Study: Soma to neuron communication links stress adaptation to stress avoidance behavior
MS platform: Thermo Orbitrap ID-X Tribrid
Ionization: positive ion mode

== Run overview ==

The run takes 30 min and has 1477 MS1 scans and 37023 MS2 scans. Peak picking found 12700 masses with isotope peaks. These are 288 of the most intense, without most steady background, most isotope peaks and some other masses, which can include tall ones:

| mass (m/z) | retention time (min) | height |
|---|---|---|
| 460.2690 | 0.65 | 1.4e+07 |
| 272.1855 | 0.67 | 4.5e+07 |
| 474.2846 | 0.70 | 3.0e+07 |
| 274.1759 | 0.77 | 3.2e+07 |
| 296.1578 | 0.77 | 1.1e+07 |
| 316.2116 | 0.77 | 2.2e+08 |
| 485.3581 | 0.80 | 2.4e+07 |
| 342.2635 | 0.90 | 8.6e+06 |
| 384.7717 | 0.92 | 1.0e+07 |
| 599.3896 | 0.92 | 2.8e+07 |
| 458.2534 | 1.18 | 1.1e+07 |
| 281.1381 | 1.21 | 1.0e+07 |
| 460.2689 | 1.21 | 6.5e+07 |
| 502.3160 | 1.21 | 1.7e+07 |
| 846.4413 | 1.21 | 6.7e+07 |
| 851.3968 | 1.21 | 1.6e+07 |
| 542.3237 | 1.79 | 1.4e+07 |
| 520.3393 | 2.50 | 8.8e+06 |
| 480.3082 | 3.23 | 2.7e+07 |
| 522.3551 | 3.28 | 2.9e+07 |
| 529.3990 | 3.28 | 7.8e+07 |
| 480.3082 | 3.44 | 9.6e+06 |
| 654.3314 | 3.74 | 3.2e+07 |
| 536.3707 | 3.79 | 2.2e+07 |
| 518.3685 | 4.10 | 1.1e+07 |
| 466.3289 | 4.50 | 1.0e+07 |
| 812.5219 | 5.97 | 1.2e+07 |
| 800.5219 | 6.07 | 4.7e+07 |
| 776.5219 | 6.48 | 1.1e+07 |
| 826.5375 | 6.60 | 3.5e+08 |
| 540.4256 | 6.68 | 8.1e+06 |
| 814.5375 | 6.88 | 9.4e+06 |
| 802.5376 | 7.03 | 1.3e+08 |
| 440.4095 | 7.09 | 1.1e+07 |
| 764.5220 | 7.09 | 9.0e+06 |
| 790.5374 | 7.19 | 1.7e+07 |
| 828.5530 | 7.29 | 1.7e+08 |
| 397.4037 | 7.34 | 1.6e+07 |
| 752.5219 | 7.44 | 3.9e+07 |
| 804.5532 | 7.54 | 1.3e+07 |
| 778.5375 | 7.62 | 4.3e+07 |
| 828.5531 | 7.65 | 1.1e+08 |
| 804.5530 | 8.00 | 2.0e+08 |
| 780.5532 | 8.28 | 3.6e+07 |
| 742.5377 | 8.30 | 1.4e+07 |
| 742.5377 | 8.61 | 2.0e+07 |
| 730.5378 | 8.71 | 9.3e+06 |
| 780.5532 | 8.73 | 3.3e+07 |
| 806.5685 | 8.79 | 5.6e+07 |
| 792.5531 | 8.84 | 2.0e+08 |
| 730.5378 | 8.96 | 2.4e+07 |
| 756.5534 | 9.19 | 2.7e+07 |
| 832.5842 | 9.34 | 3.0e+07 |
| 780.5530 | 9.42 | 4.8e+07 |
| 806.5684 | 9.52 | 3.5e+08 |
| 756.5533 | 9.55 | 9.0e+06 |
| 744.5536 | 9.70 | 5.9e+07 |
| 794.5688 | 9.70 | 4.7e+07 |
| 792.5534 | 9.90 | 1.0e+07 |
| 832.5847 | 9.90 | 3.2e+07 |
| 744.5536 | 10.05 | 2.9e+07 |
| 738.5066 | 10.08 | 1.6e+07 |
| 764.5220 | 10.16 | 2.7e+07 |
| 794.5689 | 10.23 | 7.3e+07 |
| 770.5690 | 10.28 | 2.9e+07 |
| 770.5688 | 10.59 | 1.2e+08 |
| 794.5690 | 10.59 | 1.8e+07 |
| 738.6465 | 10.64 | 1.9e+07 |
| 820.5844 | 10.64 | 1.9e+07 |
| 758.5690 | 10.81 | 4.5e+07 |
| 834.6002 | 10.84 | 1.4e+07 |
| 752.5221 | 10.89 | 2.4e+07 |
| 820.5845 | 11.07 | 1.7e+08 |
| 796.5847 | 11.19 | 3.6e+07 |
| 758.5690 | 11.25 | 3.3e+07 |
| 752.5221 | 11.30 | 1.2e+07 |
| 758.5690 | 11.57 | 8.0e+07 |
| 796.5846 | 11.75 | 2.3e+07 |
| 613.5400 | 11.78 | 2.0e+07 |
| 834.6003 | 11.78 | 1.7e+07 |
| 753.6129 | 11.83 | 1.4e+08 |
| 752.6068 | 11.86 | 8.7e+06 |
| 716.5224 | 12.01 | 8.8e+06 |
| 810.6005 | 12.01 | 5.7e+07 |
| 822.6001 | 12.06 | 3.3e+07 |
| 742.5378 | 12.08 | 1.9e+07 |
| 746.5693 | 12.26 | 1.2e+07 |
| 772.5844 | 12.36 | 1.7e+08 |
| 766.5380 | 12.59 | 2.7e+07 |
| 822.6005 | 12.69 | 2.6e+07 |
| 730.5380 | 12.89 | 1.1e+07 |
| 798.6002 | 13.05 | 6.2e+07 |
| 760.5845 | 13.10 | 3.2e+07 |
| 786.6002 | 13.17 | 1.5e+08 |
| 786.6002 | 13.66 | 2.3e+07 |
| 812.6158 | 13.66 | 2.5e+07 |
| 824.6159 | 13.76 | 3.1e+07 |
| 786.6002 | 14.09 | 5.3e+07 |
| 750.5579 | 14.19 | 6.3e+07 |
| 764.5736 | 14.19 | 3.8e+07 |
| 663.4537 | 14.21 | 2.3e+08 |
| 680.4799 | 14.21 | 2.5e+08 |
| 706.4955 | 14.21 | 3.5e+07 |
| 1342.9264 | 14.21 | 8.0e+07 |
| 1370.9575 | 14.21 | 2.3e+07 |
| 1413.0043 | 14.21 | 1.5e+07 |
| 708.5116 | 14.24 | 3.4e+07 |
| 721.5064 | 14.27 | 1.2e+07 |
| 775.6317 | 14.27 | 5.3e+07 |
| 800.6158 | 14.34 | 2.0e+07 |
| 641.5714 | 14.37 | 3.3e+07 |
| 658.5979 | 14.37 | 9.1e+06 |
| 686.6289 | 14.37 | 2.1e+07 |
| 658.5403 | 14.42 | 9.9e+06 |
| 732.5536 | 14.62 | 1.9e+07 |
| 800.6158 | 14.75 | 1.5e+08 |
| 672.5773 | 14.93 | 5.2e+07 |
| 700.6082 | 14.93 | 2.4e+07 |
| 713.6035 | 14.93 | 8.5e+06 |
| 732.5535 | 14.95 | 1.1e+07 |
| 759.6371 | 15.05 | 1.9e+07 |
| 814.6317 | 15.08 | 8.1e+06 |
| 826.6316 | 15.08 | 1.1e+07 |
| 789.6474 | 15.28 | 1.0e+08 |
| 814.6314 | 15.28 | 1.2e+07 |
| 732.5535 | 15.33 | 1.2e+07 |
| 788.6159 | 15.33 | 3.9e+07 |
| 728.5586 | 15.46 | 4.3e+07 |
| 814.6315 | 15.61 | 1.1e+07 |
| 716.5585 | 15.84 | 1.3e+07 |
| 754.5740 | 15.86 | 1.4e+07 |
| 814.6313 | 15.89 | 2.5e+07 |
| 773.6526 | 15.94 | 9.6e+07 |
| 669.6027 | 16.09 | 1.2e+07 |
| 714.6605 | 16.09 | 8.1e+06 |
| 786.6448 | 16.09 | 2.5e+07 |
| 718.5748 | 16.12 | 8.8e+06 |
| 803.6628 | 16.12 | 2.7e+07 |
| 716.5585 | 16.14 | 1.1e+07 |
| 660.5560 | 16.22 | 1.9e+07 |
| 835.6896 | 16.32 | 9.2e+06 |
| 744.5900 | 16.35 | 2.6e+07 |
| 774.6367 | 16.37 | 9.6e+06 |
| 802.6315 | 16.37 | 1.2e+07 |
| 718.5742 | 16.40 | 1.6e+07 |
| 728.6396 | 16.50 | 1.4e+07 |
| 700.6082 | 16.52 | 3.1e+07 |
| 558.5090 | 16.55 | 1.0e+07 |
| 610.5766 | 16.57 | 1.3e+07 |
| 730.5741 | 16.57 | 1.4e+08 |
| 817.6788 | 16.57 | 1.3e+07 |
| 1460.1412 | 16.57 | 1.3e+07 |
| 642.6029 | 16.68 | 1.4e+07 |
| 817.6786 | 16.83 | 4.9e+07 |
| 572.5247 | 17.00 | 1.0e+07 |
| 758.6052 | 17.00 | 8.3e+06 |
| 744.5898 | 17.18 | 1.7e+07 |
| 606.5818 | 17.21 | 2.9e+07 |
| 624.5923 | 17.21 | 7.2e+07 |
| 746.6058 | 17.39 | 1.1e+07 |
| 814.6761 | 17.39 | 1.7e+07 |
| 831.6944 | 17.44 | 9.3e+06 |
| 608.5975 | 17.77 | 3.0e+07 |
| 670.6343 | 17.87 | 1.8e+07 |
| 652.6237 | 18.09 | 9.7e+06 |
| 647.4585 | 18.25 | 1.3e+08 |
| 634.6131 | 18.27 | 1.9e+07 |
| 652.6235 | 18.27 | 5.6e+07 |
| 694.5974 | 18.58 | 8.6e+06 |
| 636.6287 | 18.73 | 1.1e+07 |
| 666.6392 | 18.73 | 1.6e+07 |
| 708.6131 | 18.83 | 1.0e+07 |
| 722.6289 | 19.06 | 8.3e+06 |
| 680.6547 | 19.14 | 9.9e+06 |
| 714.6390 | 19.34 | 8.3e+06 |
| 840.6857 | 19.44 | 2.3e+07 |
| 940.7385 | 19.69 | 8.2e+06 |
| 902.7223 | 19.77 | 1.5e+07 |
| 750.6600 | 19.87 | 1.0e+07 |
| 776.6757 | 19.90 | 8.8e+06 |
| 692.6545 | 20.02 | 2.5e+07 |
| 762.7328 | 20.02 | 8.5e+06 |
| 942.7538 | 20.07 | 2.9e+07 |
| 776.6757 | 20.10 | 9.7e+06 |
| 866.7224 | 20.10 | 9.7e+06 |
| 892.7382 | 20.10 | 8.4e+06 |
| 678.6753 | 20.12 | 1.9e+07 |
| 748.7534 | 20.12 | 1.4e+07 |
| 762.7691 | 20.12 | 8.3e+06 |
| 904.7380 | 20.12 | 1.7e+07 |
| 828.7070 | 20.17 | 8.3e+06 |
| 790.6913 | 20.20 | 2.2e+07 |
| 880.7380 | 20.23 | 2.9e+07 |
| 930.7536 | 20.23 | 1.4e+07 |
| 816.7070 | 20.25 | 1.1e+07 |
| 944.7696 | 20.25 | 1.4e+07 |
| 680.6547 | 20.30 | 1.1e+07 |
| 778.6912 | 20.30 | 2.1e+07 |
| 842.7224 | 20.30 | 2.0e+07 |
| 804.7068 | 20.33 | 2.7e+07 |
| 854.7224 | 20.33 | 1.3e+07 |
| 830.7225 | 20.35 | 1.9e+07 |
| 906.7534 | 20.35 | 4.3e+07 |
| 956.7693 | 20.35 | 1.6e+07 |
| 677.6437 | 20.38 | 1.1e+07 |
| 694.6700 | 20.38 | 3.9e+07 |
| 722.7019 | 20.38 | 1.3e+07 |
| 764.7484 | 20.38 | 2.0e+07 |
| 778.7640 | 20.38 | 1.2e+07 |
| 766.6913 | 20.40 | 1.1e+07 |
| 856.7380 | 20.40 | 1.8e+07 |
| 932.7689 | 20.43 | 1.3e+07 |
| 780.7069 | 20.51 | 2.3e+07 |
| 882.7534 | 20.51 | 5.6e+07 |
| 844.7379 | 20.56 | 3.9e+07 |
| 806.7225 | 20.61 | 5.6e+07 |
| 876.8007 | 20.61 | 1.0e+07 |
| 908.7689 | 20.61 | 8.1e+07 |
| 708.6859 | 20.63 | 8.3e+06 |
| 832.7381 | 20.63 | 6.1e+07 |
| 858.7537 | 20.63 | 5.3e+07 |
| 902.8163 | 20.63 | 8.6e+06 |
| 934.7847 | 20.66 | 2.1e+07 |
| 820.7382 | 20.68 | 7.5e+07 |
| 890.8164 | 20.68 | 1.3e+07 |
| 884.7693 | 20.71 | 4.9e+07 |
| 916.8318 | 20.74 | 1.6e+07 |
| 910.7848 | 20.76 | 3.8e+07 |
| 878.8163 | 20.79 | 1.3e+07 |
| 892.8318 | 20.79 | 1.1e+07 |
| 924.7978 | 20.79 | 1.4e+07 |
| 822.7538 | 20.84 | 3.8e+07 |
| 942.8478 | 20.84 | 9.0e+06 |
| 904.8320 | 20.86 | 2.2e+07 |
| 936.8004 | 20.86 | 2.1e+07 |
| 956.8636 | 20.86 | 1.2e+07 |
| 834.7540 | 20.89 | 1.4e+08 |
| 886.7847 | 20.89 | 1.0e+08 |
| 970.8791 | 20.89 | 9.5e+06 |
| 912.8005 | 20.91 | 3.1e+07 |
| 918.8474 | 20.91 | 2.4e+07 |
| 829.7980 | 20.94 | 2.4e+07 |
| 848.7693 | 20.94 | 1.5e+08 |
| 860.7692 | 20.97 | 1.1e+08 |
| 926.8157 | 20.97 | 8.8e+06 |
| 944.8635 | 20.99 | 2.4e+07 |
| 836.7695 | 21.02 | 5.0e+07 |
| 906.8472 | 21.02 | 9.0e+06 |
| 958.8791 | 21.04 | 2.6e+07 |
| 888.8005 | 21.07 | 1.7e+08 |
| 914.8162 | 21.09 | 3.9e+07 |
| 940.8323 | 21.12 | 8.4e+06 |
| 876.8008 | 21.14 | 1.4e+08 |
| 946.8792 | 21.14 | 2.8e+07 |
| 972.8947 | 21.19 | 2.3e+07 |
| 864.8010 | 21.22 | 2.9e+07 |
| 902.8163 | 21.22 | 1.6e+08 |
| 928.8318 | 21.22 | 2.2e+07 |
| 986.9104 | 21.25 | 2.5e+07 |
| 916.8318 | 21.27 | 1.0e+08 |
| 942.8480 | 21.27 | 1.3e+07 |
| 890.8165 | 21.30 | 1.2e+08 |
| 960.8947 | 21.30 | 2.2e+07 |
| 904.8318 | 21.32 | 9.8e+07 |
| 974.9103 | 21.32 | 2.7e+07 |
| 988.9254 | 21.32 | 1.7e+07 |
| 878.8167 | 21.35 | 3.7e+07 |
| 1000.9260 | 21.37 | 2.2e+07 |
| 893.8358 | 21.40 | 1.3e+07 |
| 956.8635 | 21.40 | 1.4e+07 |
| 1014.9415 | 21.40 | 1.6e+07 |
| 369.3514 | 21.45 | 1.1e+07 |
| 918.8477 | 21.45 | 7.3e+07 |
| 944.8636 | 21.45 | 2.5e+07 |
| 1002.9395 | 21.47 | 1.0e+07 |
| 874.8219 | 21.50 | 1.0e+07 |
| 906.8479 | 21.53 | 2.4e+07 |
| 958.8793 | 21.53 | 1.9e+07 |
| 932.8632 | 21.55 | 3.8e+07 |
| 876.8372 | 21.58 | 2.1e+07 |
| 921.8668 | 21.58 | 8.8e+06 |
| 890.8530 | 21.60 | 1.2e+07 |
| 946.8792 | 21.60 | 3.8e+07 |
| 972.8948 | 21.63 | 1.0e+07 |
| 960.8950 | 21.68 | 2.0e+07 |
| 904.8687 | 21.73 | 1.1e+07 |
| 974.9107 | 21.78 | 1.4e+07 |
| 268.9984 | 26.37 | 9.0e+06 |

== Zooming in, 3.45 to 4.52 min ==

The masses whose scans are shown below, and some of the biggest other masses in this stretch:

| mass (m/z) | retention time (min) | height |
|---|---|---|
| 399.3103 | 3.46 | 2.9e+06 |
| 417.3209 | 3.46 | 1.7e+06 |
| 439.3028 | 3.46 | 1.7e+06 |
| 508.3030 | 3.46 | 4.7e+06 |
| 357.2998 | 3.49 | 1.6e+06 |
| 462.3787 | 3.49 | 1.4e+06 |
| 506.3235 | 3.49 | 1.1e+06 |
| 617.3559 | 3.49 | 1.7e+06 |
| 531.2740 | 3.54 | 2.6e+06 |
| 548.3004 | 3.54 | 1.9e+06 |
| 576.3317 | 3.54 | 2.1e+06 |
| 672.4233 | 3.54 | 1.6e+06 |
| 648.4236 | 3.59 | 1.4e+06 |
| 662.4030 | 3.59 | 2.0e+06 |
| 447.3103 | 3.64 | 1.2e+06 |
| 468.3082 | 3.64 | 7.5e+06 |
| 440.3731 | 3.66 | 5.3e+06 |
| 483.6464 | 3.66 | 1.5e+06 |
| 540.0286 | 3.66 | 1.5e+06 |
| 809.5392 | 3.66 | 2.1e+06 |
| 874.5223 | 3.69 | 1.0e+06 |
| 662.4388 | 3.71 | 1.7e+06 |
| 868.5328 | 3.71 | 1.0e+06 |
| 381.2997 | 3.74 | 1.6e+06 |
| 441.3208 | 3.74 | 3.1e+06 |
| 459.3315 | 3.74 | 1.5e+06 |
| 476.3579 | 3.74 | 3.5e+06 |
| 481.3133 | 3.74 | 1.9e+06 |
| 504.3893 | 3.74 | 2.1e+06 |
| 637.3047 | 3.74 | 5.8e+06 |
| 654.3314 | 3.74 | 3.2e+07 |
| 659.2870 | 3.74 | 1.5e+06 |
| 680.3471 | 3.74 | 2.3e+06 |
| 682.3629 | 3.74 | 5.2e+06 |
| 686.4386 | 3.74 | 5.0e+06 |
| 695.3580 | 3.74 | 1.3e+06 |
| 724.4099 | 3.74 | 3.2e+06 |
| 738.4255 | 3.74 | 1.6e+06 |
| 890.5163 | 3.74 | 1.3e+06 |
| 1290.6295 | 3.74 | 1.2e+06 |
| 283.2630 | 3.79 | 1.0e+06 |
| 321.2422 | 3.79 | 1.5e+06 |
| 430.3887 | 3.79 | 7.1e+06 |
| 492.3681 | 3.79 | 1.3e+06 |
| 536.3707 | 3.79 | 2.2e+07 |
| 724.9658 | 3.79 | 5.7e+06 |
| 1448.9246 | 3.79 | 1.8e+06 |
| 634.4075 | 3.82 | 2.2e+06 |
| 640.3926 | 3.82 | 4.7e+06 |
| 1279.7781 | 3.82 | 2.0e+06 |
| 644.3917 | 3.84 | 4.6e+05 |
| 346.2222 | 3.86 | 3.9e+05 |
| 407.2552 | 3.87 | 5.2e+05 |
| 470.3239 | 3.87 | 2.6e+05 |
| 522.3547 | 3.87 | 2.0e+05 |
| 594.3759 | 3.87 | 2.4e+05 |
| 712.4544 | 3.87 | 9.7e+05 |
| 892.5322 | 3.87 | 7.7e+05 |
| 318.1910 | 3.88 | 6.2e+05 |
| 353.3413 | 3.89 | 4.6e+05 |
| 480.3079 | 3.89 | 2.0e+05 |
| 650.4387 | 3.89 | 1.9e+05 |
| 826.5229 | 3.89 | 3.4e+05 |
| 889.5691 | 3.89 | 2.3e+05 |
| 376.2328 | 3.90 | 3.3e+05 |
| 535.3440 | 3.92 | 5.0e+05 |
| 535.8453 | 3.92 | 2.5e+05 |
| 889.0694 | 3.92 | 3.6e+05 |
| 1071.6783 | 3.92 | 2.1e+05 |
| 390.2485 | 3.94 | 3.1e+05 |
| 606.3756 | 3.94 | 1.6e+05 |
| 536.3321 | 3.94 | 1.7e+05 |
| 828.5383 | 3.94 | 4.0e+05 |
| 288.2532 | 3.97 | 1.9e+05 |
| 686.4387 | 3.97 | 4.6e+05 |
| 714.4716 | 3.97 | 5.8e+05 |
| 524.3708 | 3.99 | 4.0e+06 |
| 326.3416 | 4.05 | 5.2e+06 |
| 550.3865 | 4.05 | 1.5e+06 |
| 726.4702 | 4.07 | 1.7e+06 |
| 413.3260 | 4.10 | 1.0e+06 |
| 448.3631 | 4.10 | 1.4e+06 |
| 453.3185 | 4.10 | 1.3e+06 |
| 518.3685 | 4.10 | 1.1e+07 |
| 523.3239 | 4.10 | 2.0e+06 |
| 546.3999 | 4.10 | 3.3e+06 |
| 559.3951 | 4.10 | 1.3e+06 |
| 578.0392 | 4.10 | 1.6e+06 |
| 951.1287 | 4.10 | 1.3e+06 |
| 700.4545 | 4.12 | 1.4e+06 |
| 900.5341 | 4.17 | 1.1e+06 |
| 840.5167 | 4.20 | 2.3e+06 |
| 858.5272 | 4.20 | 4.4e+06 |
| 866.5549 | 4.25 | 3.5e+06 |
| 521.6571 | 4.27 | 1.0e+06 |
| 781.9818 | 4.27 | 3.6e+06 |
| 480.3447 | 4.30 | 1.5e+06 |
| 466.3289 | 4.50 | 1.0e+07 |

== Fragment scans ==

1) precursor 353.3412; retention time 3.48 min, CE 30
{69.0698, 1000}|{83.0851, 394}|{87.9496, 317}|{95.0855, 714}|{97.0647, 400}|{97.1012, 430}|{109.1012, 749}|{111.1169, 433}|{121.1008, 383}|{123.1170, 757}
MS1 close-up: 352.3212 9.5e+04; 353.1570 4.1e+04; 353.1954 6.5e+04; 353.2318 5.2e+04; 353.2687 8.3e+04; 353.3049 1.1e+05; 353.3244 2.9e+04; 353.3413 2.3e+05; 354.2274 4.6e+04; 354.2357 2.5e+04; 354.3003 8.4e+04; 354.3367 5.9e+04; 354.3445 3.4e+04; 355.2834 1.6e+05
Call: Composition C23H45O2+; not identified further. (p = 0.99).
Peaks:
  69.0698 C5H9+
  83.0851 C6H11+
  95.0855 C7H11+
  97.0647 C6H9O+
  97.1012 C7H13+
  109.1012 C8H13+
  111.1169 C8H15+
  121.1008 C9H13+
  123.1170 C9H15+

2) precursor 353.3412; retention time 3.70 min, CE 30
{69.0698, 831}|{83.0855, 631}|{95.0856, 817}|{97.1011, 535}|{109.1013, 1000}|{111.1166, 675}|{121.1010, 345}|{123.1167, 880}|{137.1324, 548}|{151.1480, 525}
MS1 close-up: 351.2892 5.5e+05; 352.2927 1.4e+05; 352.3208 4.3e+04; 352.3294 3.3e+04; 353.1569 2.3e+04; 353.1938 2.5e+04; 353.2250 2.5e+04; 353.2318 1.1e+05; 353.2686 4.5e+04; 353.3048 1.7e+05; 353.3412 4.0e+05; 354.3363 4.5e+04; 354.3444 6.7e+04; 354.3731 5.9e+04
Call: C23H45O2+; most likely C23H44O2 as [M+H]+. No structure assigned. (p = 0.85).
Peaks:
  69.0698 C5H9+
  83.0855 C6H11+
  95.0856 C7H11+
  97.1011 C7H13+
  109.1013 C8H13+
  111.1166 C8H15+
  121.1010 C9H13+
  123.1167 C9H15+
  137.1324 C10H17+
  151.1480 C11H19+

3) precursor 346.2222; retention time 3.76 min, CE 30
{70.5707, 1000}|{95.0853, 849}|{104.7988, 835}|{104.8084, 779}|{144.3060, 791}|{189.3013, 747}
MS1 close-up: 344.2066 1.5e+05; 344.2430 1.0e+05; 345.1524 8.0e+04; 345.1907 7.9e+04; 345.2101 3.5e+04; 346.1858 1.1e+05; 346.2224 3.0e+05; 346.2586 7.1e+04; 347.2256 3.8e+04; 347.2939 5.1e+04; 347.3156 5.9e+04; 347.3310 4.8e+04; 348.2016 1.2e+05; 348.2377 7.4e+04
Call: Tentative composition C17H32NO6+. A better scan would help confirm this. Much of the strong signal is not assigned to this ion.

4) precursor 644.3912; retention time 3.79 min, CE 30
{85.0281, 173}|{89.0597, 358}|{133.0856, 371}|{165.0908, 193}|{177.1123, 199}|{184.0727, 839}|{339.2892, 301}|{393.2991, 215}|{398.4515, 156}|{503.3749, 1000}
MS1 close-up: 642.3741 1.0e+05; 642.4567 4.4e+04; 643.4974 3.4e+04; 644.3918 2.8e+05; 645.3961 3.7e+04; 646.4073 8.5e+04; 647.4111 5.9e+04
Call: Composition C31H60NNaO9P+; not identified further. This ion alone may not settle the call. (p = 0.97).
Peaks:
  85.0281 C4H5O2+
  165.0908 C10H13O2+
  339.2892 C21H39O3+
  393.2991 C24H41O4+

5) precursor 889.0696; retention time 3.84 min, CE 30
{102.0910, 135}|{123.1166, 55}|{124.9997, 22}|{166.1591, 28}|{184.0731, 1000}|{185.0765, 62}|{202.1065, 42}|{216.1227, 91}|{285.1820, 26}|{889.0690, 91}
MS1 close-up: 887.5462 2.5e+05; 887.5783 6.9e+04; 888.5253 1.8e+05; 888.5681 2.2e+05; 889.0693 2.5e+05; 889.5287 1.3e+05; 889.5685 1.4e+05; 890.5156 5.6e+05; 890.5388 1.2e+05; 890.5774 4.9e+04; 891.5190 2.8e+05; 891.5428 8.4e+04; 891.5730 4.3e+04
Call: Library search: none. No confident formula. Fragments with one fitting formula: 123.1166 C9H15+, 102.0910 C5H12NO+. The spectrum may be mixed.

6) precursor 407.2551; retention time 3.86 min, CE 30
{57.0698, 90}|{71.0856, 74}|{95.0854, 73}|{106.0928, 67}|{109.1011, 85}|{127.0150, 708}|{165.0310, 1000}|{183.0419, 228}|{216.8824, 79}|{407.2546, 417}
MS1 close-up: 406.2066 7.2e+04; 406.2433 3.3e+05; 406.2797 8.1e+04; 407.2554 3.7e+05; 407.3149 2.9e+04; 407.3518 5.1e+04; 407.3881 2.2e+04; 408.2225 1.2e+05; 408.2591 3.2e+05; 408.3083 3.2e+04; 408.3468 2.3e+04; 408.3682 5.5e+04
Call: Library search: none. No confident formula. Fragments with one fitting formula: 109.1011 C8H13+, 95.0854 C7H11+, 71.0856 C5H11+, 57.0698 C4H9+.

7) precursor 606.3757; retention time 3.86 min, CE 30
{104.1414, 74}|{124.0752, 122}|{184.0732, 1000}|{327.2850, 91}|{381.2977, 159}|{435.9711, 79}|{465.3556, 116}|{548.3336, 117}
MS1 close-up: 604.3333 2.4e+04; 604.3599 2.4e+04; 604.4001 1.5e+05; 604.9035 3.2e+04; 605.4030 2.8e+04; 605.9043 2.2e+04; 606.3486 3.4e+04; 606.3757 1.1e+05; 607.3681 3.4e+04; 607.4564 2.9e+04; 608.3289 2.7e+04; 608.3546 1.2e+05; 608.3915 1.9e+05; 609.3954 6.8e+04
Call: Tentative composition C30H57NO9P+. (p = 0.76). Class: Glycerophospholipids.
Peaks:
  124.0752 C7H10NO+
  184.0732 C5H15NO4P+
  465.3556 C28H49O5+
  548.3336 C27H51NO8P+

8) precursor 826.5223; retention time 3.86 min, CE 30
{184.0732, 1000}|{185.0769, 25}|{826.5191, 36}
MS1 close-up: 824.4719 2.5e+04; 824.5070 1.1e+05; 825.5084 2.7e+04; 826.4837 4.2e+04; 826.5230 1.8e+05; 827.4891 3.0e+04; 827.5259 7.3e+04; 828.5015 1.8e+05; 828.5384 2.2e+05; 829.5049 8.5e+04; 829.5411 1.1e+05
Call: Tentative composition C44H77NO11P+. (p = 0.57).
Peaks:
  184.0732 C5H15NO4P+
  826.5191 precursor

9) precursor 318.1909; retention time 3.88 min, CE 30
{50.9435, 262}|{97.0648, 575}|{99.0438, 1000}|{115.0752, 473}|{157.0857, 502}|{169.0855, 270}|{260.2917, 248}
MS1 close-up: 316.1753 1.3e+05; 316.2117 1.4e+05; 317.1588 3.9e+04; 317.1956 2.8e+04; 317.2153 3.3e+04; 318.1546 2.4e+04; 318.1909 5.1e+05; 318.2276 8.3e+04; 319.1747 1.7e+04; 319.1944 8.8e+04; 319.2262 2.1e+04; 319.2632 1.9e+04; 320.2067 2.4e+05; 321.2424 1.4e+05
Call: Composition C15H28NO6+; not identified further. (p = 0.99).
Peaks:
  97.0648 C6H9O+
  99.0438 C5H7O2+
  115.0752 C6H11O2+
  157.0857 C8H13O3+
  169.0855 C9H13O3+

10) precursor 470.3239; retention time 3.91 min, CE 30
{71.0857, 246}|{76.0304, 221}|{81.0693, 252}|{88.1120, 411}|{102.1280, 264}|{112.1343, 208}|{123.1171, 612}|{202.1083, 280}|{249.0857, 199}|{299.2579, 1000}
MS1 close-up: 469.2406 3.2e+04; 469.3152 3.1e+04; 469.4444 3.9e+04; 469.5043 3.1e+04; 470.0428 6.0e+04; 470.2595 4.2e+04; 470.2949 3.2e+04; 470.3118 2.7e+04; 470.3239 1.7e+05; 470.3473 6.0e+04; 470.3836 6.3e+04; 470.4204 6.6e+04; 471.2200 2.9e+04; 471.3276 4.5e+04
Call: Tentative composition C22H49NO7P+. This ion alone may not settle the call. (p = 0.68) The spectrum may be mixed.
Peaks:
  71.0857 C5H11+
  81.0693 C6H9+
  88.1120 C5H14N+
  102.1280 C6H16N+
  123.1171 C9H15+
  299.2579 C18H35O3+

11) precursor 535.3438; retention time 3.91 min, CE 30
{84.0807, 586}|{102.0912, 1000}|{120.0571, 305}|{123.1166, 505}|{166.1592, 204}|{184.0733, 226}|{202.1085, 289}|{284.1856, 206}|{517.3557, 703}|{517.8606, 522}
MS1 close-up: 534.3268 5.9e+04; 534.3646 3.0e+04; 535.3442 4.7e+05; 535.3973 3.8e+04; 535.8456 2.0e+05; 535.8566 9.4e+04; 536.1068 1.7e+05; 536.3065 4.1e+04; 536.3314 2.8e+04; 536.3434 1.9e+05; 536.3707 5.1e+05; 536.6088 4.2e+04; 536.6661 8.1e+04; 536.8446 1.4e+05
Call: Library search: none. No confident formula. Fragments with one fitting formula: 166.1592 C11H20N+, 123.1166 C9H15+, 102.0912 C5H12NO+, 84.0807 C5H10N+. Possible markers: 84.0807 (lysine or pipecolate immonium). The spectrum may be mixed.

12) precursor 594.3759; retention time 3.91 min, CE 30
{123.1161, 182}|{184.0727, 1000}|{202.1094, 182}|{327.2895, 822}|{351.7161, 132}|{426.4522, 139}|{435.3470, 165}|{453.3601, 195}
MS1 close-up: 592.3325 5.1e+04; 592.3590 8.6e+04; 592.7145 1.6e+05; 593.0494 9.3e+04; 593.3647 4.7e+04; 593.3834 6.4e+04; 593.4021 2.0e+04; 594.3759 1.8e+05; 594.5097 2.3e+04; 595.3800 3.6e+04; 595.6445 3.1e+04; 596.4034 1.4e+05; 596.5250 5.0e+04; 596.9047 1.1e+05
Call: Composition C29H57NO9P+; not identified further. (p = 0.94).
Peaks:
  123.1161 C9H15+
  184.0727 C5H15NO4P+
  327.2895 C20H39O3+
  435.3470 C27H47O4+

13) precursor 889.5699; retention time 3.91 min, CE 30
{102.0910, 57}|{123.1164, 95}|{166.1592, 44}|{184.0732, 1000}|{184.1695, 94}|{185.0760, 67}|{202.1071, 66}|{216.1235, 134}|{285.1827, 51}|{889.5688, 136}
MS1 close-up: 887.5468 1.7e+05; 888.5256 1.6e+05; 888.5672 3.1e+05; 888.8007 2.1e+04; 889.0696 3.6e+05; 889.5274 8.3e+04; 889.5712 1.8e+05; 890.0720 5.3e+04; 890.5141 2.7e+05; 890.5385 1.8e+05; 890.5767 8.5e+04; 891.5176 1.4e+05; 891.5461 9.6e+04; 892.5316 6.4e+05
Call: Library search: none. No confident formula. Fragments with one fitting formula: 123.1164 C9H15+, 102.0910 C5H12NO+. The spectrum may be mixed.

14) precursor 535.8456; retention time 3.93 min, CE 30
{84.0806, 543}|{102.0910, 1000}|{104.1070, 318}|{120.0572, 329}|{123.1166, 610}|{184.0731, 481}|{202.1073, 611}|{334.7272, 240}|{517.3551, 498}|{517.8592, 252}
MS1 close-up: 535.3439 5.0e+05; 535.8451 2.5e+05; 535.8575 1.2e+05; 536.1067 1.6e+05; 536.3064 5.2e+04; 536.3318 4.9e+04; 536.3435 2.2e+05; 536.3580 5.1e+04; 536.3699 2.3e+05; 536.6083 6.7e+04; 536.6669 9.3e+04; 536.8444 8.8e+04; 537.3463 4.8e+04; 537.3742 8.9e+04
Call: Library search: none. No confident formula. Fragments with one fitting formula: 123.1166 C9H15+, 104.1070 C5H14NO+, 102.0910 C5H12NO+, 84.0806 C5H10N+. Possible markers: 104.1070 (choline), 84.0806 (lysine or pipecolate immonium). The spectrum may be mixed.

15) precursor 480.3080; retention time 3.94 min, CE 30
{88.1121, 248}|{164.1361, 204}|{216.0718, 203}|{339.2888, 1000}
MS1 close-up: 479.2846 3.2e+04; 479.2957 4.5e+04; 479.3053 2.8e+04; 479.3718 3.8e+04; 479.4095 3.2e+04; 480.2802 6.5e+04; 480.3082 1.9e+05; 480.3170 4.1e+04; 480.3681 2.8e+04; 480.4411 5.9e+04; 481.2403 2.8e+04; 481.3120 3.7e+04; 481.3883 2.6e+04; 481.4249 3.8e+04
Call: Likely the lipid LPE 18:1 (C23H46NO7P, [M+H]+). (p = 0.72) The spectrum may be mixed.
Peaks:
  88.1121 C5H14N+
  339.2888 C21H39O3+

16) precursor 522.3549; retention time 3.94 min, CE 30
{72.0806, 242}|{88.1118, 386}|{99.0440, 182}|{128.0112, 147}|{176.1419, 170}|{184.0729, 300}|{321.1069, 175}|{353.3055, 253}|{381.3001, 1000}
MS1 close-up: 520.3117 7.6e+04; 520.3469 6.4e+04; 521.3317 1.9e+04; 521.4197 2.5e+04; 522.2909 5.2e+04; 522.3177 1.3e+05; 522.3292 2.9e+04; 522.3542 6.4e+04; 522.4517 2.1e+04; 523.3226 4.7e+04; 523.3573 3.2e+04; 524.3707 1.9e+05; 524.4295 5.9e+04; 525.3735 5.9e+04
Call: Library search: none. Candidate ion formulas, none certain: C31H49NNaO4+, score 0.09. Fragments with one fitting formula: 99.0440 C5H7O2+, 88.1118 C5H14N+, 72.0806 C4H10N+. The spectrum may be mixed.

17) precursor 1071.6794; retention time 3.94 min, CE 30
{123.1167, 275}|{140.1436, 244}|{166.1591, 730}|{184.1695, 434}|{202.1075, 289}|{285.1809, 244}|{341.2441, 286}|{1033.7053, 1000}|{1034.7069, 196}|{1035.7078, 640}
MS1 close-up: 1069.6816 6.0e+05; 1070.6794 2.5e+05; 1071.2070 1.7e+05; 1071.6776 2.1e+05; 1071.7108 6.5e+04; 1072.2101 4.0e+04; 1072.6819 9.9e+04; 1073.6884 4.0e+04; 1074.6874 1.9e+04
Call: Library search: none. No confident formula. Fragments with one fitting formula: 166.1591 C11H20N+, 123.1167 C9H15+. The spectrum may be mixed.

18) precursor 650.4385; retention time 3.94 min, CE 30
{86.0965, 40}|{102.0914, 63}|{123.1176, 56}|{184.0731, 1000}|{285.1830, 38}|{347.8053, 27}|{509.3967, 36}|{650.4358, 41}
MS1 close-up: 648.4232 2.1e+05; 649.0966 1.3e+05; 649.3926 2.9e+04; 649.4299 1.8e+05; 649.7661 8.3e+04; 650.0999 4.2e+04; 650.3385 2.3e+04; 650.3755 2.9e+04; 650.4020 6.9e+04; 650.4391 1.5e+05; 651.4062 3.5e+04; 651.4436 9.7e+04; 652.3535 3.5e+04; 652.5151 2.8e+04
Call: Likely the lipid PC 25:1;O (C33H64NO9P, [M+H]+). (p = 0.75) The spectrum may be mixed.
Peaks:
  102.0914 C5H12NO+
  184.0731 C5H15NO4P+
  650.4358 precursor

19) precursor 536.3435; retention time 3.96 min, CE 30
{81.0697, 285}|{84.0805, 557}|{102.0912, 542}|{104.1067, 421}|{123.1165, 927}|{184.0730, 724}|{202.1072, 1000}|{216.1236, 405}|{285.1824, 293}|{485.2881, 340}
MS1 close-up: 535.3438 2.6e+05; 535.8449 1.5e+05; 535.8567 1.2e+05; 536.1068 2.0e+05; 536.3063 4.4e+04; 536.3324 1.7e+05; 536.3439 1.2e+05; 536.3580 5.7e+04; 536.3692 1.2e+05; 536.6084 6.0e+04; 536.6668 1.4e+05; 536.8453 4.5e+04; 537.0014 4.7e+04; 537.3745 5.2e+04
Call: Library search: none. No confident formula. Fragments with one fitting formula: 123.1165 C9H15+, 104.1067 C5H14NO+, 102.0912 C5H12NO+, 84.0805 C5H10N+, 81.0697 C6H9+. Possible markers: 104.1067 (choline), 84.0805 (lysine or pipecolate immonium). The spectrum may be mixed.

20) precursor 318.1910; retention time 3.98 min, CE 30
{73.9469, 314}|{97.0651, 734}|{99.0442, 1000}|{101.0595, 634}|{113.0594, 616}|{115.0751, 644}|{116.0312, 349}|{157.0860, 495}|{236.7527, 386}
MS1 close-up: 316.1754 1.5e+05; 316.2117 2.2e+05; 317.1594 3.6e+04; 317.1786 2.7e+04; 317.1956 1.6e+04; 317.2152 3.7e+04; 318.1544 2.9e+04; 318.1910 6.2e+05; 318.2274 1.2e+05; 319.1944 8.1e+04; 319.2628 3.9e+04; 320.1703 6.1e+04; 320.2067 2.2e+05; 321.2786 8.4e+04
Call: C15H28NO6+; most likely C15H24O6 as [M+NH4]+. No structure assigned. (p = 0.88).
Peaks:
  97.0651 C6H9O+
  99.0442 C5H7O2+
  101.0595 C5H9O2+
  113.0594 C6H9O2+
  115.0751 C6H11O2+
  157.0860 C8H13O3+

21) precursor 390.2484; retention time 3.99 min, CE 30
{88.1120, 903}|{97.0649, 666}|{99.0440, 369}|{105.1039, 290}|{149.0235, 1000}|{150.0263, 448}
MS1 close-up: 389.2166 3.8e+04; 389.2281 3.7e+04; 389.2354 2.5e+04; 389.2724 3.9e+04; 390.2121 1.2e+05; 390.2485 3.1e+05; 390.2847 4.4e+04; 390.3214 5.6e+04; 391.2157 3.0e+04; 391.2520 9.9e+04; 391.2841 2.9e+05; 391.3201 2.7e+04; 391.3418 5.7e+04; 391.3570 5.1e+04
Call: Tentative composition C19H36NO7+. A better scan would help confirm this. (p = 0.77).
Peaks:
  88.1120 C5H14N+
  97.0649 C6H9O+
  99.0440 C5H7O2+
  149.0235 C8H5O3+

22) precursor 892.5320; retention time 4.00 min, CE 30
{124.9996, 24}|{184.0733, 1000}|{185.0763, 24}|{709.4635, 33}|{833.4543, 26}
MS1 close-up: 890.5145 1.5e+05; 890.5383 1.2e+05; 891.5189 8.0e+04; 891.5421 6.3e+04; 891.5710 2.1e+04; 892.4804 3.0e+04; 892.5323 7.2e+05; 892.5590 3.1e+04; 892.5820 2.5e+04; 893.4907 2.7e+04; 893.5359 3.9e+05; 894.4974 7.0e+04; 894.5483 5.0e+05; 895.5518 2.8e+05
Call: Tentative composition C46H80NNaO12P+. This ion alone may not settle the call. (p = 0.73)

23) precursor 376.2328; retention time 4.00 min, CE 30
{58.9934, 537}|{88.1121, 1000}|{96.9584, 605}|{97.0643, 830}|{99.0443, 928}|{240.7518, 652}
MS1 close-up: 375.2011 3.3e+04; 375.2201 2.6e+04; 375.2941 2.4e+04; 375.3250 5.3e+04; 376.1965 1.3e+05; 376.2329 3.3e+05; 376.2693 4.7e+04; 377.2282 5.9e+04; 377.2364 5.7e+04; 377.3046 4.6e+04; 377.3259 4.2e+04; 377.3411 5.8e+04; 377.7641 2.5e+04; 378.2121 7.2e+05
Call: Tentative composition C18H34NO7+. A better scan would help confirm this. (p = 0.86).
Peaks:
  88.1121 C5H14N+
  97.0643 C6H9O+
  99.0443 C5H7O2+

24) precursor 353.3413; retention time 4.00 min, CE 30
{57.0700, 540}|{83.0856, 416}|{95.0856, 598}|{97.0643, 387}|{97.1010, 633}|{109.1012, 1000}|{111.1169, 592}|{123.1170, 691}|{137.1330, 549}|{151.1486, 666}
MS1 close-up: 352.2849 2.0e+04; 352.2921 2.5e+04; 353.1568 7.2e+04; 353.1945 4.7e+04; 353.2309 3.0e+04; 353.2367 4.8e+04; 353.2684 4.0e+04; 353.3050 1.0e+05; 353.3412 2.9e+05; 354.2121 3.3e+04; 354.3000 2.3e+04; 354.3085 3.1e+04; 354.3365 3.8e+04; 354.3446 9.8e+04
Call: C23H45O2+; most likely C23H44O2 as [M+H]+. No structure assigned. (p = 0.75) The spectrum may be mixed.
Peaks:
  57.0700 C4H9+
  83.0856 C6H11+
  95.0856 C7H11+
  97.0643 C6H9O+
  97.1010 C7H13+
  109.1012 C8H13+
  111.1169 C8H15+
  123.1170 C9H15+
  137.1330 C10H17+
  151.1486 C11H19+

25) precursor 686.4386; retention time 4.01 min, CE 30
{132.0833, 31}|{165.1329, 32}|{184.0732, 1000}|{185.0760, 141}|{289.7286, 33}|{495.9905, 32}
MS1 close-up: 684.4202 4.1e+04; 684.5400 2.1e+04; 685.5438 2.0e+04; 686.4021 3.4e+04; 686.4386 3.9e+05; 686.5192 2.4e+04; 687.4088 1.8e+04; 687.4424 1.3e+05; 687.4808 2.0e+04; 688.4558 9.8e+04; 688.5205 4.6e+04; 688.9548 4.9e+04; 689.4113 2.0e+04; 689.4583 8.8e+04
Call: A weak lead: PS O-30:4, C36H64NO9P, [M+H]+. (p = 0.65).
Peaks:
  184.0732 C5H15NO4P+

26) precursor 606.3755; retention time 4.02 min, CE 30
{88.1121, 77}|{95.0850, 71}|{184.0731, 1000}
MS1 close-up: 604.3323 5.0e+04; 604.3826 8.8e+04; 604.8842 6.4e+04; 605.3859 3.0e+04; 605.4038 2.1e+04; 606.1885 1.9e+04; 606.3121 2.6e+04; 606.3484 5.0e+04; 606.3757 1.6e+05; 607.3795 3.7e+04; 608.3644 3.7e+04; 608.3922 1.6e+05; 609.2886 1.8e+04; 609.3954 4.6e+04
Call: Tentative composition C30H57NO9P+. (p = 0.74). Class: Glycerophospholipids. A better scan would help confirm this.
Peaks:
  88.1121 C5H14N+
  95.0850 C7H11+
  184.0731 C5H15NO4P+

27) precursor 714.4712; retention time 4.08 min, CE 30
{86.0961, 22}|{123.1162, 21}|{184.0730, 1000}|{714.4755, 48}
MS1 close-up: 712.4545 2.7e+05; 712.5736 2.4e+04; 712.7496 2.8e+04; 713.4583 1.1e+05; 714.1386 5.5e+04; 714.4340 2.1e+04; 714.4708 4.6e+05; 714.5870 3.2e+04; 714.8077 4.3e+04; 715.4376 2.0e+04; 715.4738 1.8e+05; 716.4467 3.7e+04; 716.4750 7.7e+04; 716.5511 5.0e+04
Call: Composition C38H69NO9P+; not identified further. (p = 0.90). Class: Glycerophospholipids.
Peaks:
  184.0730 C5H15NO4P+
  714.4755 precursor

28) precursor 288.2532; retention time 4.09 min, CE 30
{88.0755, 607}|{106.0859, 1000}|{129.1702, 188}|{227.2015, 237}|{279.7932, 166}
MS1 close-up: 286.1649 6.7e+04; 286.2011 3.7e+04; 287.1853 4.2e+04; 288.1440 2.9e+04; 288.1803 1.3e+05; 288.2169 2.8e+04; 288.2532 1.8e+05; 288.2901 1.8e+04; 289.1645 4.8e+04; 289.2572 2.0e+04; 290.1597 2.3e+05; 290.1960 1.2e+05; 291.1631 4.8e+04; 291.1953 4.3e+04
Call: [M+H]+ of C16H33NO3: Lauryl diethanolamide, CCCCCCCCCCCC(=O)N(CCO)CCO, or an isomer much like it. (p = 0.98). Class: Fatty Acyls.
Ranked candidates for C16H33NO3 [M+H]+:
  Lauryl diethanolamide, CCCCCCCCCCCC(=O)N(CCO)CCO: 16%
  none of these: 84%
Peaks:
  88.0755 C4H10NO+
  106.0859 C4H12NO2+

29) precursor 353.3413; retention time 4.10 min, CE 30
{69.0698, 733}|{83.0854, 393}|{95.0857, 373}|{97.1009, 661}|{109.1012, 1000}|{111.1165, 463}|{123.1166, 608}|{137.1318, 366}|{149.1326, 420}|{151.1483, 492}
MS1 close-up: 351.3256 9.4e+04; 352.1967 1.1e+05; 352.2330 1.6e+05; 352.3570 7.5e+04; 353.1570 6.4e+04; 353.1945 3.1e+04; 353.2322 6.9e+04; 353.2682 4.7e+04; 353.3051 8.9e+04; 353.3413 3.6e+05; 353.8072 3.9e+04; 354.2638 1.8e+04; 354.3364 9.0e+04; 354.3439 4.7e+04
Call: C23H45O2+; most likely C23H44O2 as [M+H]+. No structure assigned. (p = 0.84).
Peaks:
  69.0698 C5H9+
  83.0854 C6H11+
  95.0857 C7H11+
  97.1009 C7H13+
  109.1012 C8H13+
  111.1165 C8H15+
  123.1166 C9H15+
  137.1318 C10H17+
  149.1326 C11H17+
  151.1483 C11H19+

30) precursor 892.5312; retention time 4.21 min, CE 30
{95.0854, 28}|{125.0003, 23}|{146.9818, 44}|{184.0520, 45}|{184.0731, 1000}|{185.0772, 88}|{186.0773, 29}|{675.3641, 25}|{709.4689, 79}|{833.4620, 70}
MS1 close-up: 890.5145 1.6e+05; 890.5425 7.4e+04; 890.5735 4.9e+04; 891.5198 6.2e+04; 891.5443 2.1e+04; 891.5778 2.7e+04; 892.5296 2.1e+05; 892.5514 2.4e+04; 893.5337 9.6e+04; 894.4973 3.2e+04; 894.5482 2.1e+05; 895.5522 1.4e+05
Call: Tentative composition C46H80NNaO12P+. This ion alone may not settle the call. (p = 0.79).
Peaks:
  146.9818 C2H5NaO4P+

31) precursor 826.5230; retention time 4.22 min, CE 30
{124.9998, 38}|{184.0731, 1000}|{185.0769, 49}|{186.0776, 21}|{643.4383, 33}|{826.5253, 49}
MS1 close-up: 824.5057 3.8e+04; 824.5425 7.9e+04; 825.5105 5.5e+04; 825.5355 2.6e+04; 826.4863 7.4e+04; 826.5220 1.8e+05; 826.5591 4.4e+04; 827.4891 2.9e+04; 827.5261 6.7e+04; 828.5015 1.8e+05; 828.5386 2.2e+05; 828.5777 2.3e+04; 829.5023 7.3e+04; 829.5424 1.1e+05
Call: Tentative composition C44H77NO11P+. (p = 0.57).
Peaks:
  184.0731 C5H15NO4P+
  826.5253 precursor

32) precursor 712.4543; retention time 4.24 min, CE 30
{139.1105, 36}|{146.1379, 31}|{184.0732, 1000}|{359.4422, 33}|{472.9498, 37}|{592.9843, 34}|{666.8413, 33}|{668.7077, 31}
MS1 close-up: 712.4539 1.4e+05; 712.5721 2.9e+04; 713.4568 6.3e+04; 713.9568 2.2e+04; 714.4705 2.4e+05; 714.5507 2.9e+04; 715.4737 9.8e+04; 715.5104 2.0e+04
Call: A weak lead: PS O-32:5, C38H66NO9P, [M+H]+. (p = 0.70).
Peaks:
  184.0732 C5H15NO4P+

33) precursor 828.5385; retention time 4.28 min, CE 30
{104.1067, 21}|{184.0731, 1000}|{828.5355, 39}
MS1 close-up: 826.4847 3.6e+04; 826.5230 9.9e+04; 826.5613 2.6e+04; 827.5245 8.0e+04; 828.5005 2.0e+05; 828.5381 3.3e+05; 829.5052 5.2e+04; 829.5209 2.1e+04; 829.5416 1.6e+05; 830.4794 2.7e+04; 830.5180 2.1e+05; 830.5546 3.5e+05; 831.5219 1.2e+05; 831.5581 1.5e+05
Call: [M+H]+ of C44H78NO11P; a weak lead is CCCCCC=CCC1C(=CC2OC2CCCC(=O)OC(COC(=O)CCCCCCCCCCCCCCC)COP(=O)([O-])OCC[N+](C)(C)C)C(=O)CC1O or something close to it. (p = 0.50).
Ranked candidates for C44H78NO11P [M+H]+:
  CCCCCC=CCC1C(=CC2OC2CCCC(=O)OC(COC(=O)CCCCCCCCCCCCCCC)COP(=O)([O-])OCC[N+](C)(C)C)C(=O)CC1O: 41%
  CCCCCCC=CCCCCCCCC(=O)OCC(COP(=O)([O-])OCC[N+](C)(C)C)OC(=O)CCCC=CCC1C(=O)CC(O)C1C=CC(O)CCCCC: 3%
  none of these: 56%
Peaks:
  184.0731 C5H15NO4P+
  828.5355 precursor

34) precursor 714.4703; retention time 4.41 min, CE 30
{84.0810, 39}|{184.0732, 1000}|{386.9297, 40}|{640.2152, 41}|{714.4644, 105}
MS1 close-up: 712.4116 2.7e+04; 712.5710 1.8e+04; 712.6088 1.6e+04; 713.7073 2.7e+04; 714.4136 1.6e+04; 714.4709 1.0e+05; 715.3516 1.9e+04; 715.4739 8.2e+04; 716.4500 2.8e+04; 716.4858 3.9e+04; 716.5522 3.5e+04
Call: Likely the lipid PS O-32:4 (C38H68NO9P, [M+H]+). (p = 0.71).
Peaks:
  184.0732 C5H15NO4P+
  714.4644 precursor

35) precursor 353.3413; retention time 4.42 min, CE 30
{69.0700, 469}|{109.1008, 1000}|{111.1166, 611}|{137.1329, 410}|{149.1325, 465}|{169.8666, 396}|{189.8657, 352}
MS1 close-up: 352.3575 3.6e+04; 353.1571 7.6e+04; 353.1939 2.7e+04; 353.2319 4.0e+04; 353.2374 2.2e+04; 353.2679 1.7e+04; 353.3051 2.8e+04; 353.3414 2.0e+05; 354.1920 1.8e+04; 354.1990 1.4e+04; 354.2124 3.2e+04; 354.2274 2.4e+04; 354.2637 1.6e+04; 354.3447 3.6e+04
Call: A weak lead: FA 23:1, C23H44O2, [M+H]+. (p = 0.57) The spectrum may be mixed.
Peaks:
  69.0700 C5H9+
  109.1008 C8H13+
  111.1166 C8H15+
  137.1329 C10H17+
  149.1325 C11H17+

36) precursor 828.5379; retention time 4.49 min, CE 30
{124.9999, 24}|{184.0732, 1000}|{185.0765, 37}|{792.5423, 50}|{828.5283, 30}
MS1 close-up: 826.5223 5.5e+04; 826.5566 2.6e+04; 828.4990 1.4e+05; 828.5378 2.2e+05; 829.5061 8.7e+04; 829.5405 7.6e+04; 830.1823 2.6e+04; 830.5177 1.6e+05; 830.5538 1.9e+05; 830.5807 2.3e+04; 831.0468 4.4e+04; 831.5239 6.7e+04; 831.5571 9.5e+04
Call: C44H79NO11P+; most likely C44H78NO11P as [M+H]+. No structure assigned. (p = 0.75). Class: Glycerophospholipids.
Ranked candidates for C44H78NO11P [M+H]+:
  CCCCCC=CCC1C(=CC2OC2CCCC(=O)OC(COC(=O)CCCCCCCCCCCCCCC)COP(=O)([O-])OCC[N+](C)(C)C)C(=O)CC1O: 41%
  CCCCCCC=CCCCCCCCC(=O)OCC(COP(=O)([O-])OCC[N+](C)(C)C)OC(=O)CCCC=CCC1C(=O)CC(O)C1C=CC(O)CCCCC: 3%
  none of these: 56%
Peaks:
  184.0732 C5H15NO4P+
  828.5283 precursor

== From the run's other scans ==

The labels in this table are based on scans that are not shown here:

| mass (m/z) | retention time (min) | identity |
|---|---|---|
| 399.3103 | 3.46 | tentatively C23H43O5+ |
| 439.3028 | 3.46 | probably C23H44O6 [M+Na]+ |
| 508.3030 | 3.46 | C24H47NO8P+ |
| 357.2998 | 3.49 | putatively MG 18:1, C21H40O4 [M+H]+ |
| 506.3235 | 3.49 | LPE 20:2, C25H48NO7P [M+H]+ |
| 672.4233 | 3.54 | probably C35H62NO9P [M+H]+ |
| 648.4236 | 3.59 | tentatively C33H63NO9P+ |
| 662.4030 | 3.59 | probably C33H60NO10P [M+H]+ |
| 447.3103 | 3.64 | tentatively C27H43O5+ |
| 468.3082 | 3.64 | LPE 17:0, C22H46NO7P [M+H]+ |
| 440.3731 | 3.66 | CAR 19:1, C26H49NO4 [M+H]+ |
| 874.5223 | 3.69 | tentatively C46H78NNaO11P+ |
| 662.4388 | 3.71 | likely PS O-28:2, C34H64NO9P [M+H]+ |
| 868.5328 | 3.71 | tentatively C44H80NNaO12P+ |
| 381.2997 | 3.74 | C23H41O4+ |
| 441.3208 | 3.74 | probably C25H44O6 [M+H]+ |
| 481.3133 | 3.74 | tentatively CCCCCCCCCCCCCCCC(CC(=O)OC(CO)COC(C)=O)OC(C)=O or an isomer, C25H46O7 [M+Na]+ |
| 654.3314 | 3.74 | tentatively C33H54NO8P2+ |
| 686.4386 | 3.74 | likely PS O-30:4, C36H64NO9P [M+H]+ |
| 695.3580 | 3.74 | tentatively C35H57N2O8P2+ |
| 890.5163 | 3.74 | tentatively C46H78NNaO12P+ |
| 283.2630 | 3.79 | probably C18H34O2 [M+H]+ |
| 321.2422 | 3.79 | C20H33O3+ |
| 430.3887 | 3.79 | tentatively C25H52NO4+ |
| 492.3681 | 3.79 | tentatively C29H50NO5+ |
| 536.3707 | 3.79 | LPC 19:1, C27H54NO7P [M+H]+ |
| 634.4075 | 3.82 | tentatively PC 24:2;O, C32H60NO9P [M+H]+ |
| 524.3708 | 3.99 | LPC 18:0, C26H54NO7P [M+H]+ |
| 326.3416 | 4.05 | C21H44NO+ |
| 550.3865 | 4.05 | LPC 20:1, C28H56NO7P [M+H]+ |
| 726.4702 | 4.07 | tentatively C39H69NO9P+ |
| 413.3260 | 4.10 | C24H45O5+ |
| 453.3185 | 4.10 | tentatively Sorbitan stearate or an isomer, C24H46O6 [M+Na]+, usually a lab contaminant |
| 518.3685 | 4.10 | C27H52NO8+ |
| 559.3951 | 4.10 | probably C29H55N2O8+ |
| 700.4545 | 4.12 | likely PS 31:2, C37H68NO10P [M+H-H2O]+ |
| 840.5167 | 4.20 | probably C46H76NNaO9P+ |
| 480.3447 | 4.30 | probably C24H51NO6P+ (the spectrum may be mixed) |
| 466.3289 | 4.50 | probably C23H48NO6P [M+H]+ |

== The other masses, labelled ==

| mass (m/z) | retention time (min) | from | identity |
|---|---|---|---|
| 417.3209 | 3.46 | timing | probably [M+H]+ of the molecule that gives 439.3028 (C23H44O6) |
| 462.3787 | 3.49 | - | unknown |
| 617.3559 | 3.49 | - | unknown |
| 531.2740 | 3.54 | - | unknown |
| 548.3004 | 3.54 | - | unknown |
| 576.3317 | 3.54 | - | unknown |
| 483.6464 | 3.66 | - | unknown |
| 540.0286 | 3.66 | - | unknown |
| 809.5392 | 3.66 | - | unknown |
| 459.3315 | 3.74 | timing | probably [M+H]+ of the molecule that gives 481.3133 (C25H46O7) |
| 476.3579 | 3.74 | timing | probably [M+NH4]+ of the molecule that gives 481.3133 (C25H46O7) |
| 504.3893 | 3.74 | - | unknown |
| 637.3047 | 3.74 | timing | probably [M+H]+ of the molecule that gives 654.3314 (tentatively C33H50O8P2) |
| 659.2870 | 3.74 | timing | probably [M+Na]+ of the molecule that gives 654.3314 (tentatively C33H50O8P2) |
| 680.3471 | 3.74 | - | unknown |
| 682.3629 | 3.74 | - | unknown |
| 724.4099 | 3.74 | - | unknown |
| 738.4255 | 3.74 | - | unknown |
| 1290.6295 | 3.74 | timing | probably [2M+NH4]+ of the molecule that gives 654.3314 (tentatively C33H50O8P2) |
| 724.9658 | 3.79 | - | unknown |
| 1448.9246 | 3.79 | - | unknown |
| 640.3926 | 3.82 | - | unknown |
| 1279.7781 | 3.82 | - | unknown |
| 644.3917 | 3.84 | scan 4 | probably C31H60NNaO9P+ |
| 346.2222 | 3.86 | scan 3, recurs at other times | tentatively C17H32NO6+ (the spectrum may be mixed) (perhaps background, or a peak's tail) |
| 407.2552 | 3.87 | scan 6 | unknown |
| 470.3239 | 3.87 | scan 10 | tentatively C22H49NO7P+ (the spectrum may be mixed) |
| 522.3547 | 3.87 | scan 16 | unknown |
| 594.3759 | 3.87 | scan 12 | C29H57NO9P+ |
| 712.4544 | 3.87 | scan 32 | tentatively PS O-32:5, C38H66NO9P [M+H]+ |
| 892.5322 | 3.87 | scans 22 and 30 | tentatively C46H80NNaO12P+ |
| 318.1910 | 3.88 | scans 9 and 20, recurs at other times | probably C15H24O6 [M+NH4]+ (perhaps background, or a peak's tail) |
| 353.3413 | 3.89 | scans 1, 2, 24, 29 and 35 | tentatively FA 23:1, C23H44O2 [M+H]+ (the spectrum may be mixed) |
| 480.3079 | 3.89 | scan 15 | likely LPE 18:1, C23H46NO7P [M+H]+ (the spectrum may be mixed) |
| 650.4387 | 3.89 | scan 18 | likely PC 25:1;O, C33H64NO9P [M+H]+ (the spectrum may be mixed) |
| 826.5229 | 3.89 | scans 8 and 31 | tentatively C44H77NO11P+ |
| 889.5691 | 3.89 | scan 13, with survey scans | probably an isotope peak of 888.5639 |
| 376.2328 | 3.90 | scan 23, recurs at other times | tentatively C18H34NO7+ (perhaps background, or a peak's tail) |
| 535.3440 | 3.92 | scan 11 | unknown |
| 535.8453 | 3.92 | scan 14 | unknown |
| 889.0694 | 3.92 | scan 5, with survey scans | probably an isotope peak of 888.5639 |
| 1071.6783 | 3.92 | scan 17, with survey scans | probably an isotope peak of 1069.6814 |
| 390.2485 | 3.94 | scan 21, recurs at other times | tentatively C19H36NO7+ (perhaps background, or a peak's tail) |
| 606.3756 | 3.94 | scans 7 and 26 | tentatively C30H57NO9P+ |
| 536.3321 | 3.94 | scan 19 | unknown |
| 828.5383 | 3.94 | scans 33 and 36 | tentatively CCCCCC=CCC1C(=CC2OC2CCCC(=O)OC(COC(=O)CCCCCCCCCCCCCCC)COP(=O)([O-])OCC[N+](C)(C)C)C(=O)CC1O or an isomer, C44H78NO11P [M+H]+ |
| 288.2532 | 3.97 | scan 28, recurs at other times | Lauryl diethanolamide or an isomer, C16H33NO3 [M+H]+, usually a lab contaminant (perhaps background, or a peak's tail) |
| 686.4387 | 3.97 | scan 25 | tentatively PS O-30:4, C36H64NO9P [M+H]+ |
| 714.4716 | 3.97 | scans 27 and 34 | likely PS O-32:4, C38H68NO9P [M+H]+ |
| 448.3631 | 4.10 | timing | probably [M+NH4]+ of the molecule that gives 453.3185 (tentatively Sorbitan stearate or an isomer), usually a lab contaminant |
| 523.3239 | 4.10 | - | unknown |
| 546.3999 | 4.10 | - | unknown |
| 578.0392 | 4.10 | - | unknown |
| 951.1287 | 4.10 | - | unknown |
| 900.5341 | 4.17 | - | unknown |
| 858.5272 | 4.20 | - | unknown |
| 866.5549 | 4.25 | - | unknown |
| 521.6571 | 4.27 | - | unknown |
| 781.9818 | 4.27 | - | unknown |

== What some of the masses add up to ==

- At 3.46 min, 2 masses probably come from one molecule, C23H44O6: 439.3028 [M+Na]+ and 417.3209 [M+H]+.
- At 3.74 min, 3 masses probably come from one molecule, tentatively CCCCCCCCCCCCCCCC(CC(=O)OC(CO)COC(C)=O)OC(C)=O or an isomer (C25H46O7): 481.3133 [M+Na]+, 459.3315 [M+H]+ and 476.3579 [M+NH4]+.
- At 3.74 min, 4 masses probably come from one molecule, C33H50O8P2: 654.3314 [M+NH4]+, 637.3047 [M+H]+, 659.2870 [M+Na]+ and 1290.6295 [2M+NH4]+.
- At 4.10 min, 2 masses probably come from one molecule, tentatively Sorbitan stearate or an isomer (C24H46O6), usually a lab contaminant: 453.3185 [M+Na]+ and 448.3631 [M+NH4]+.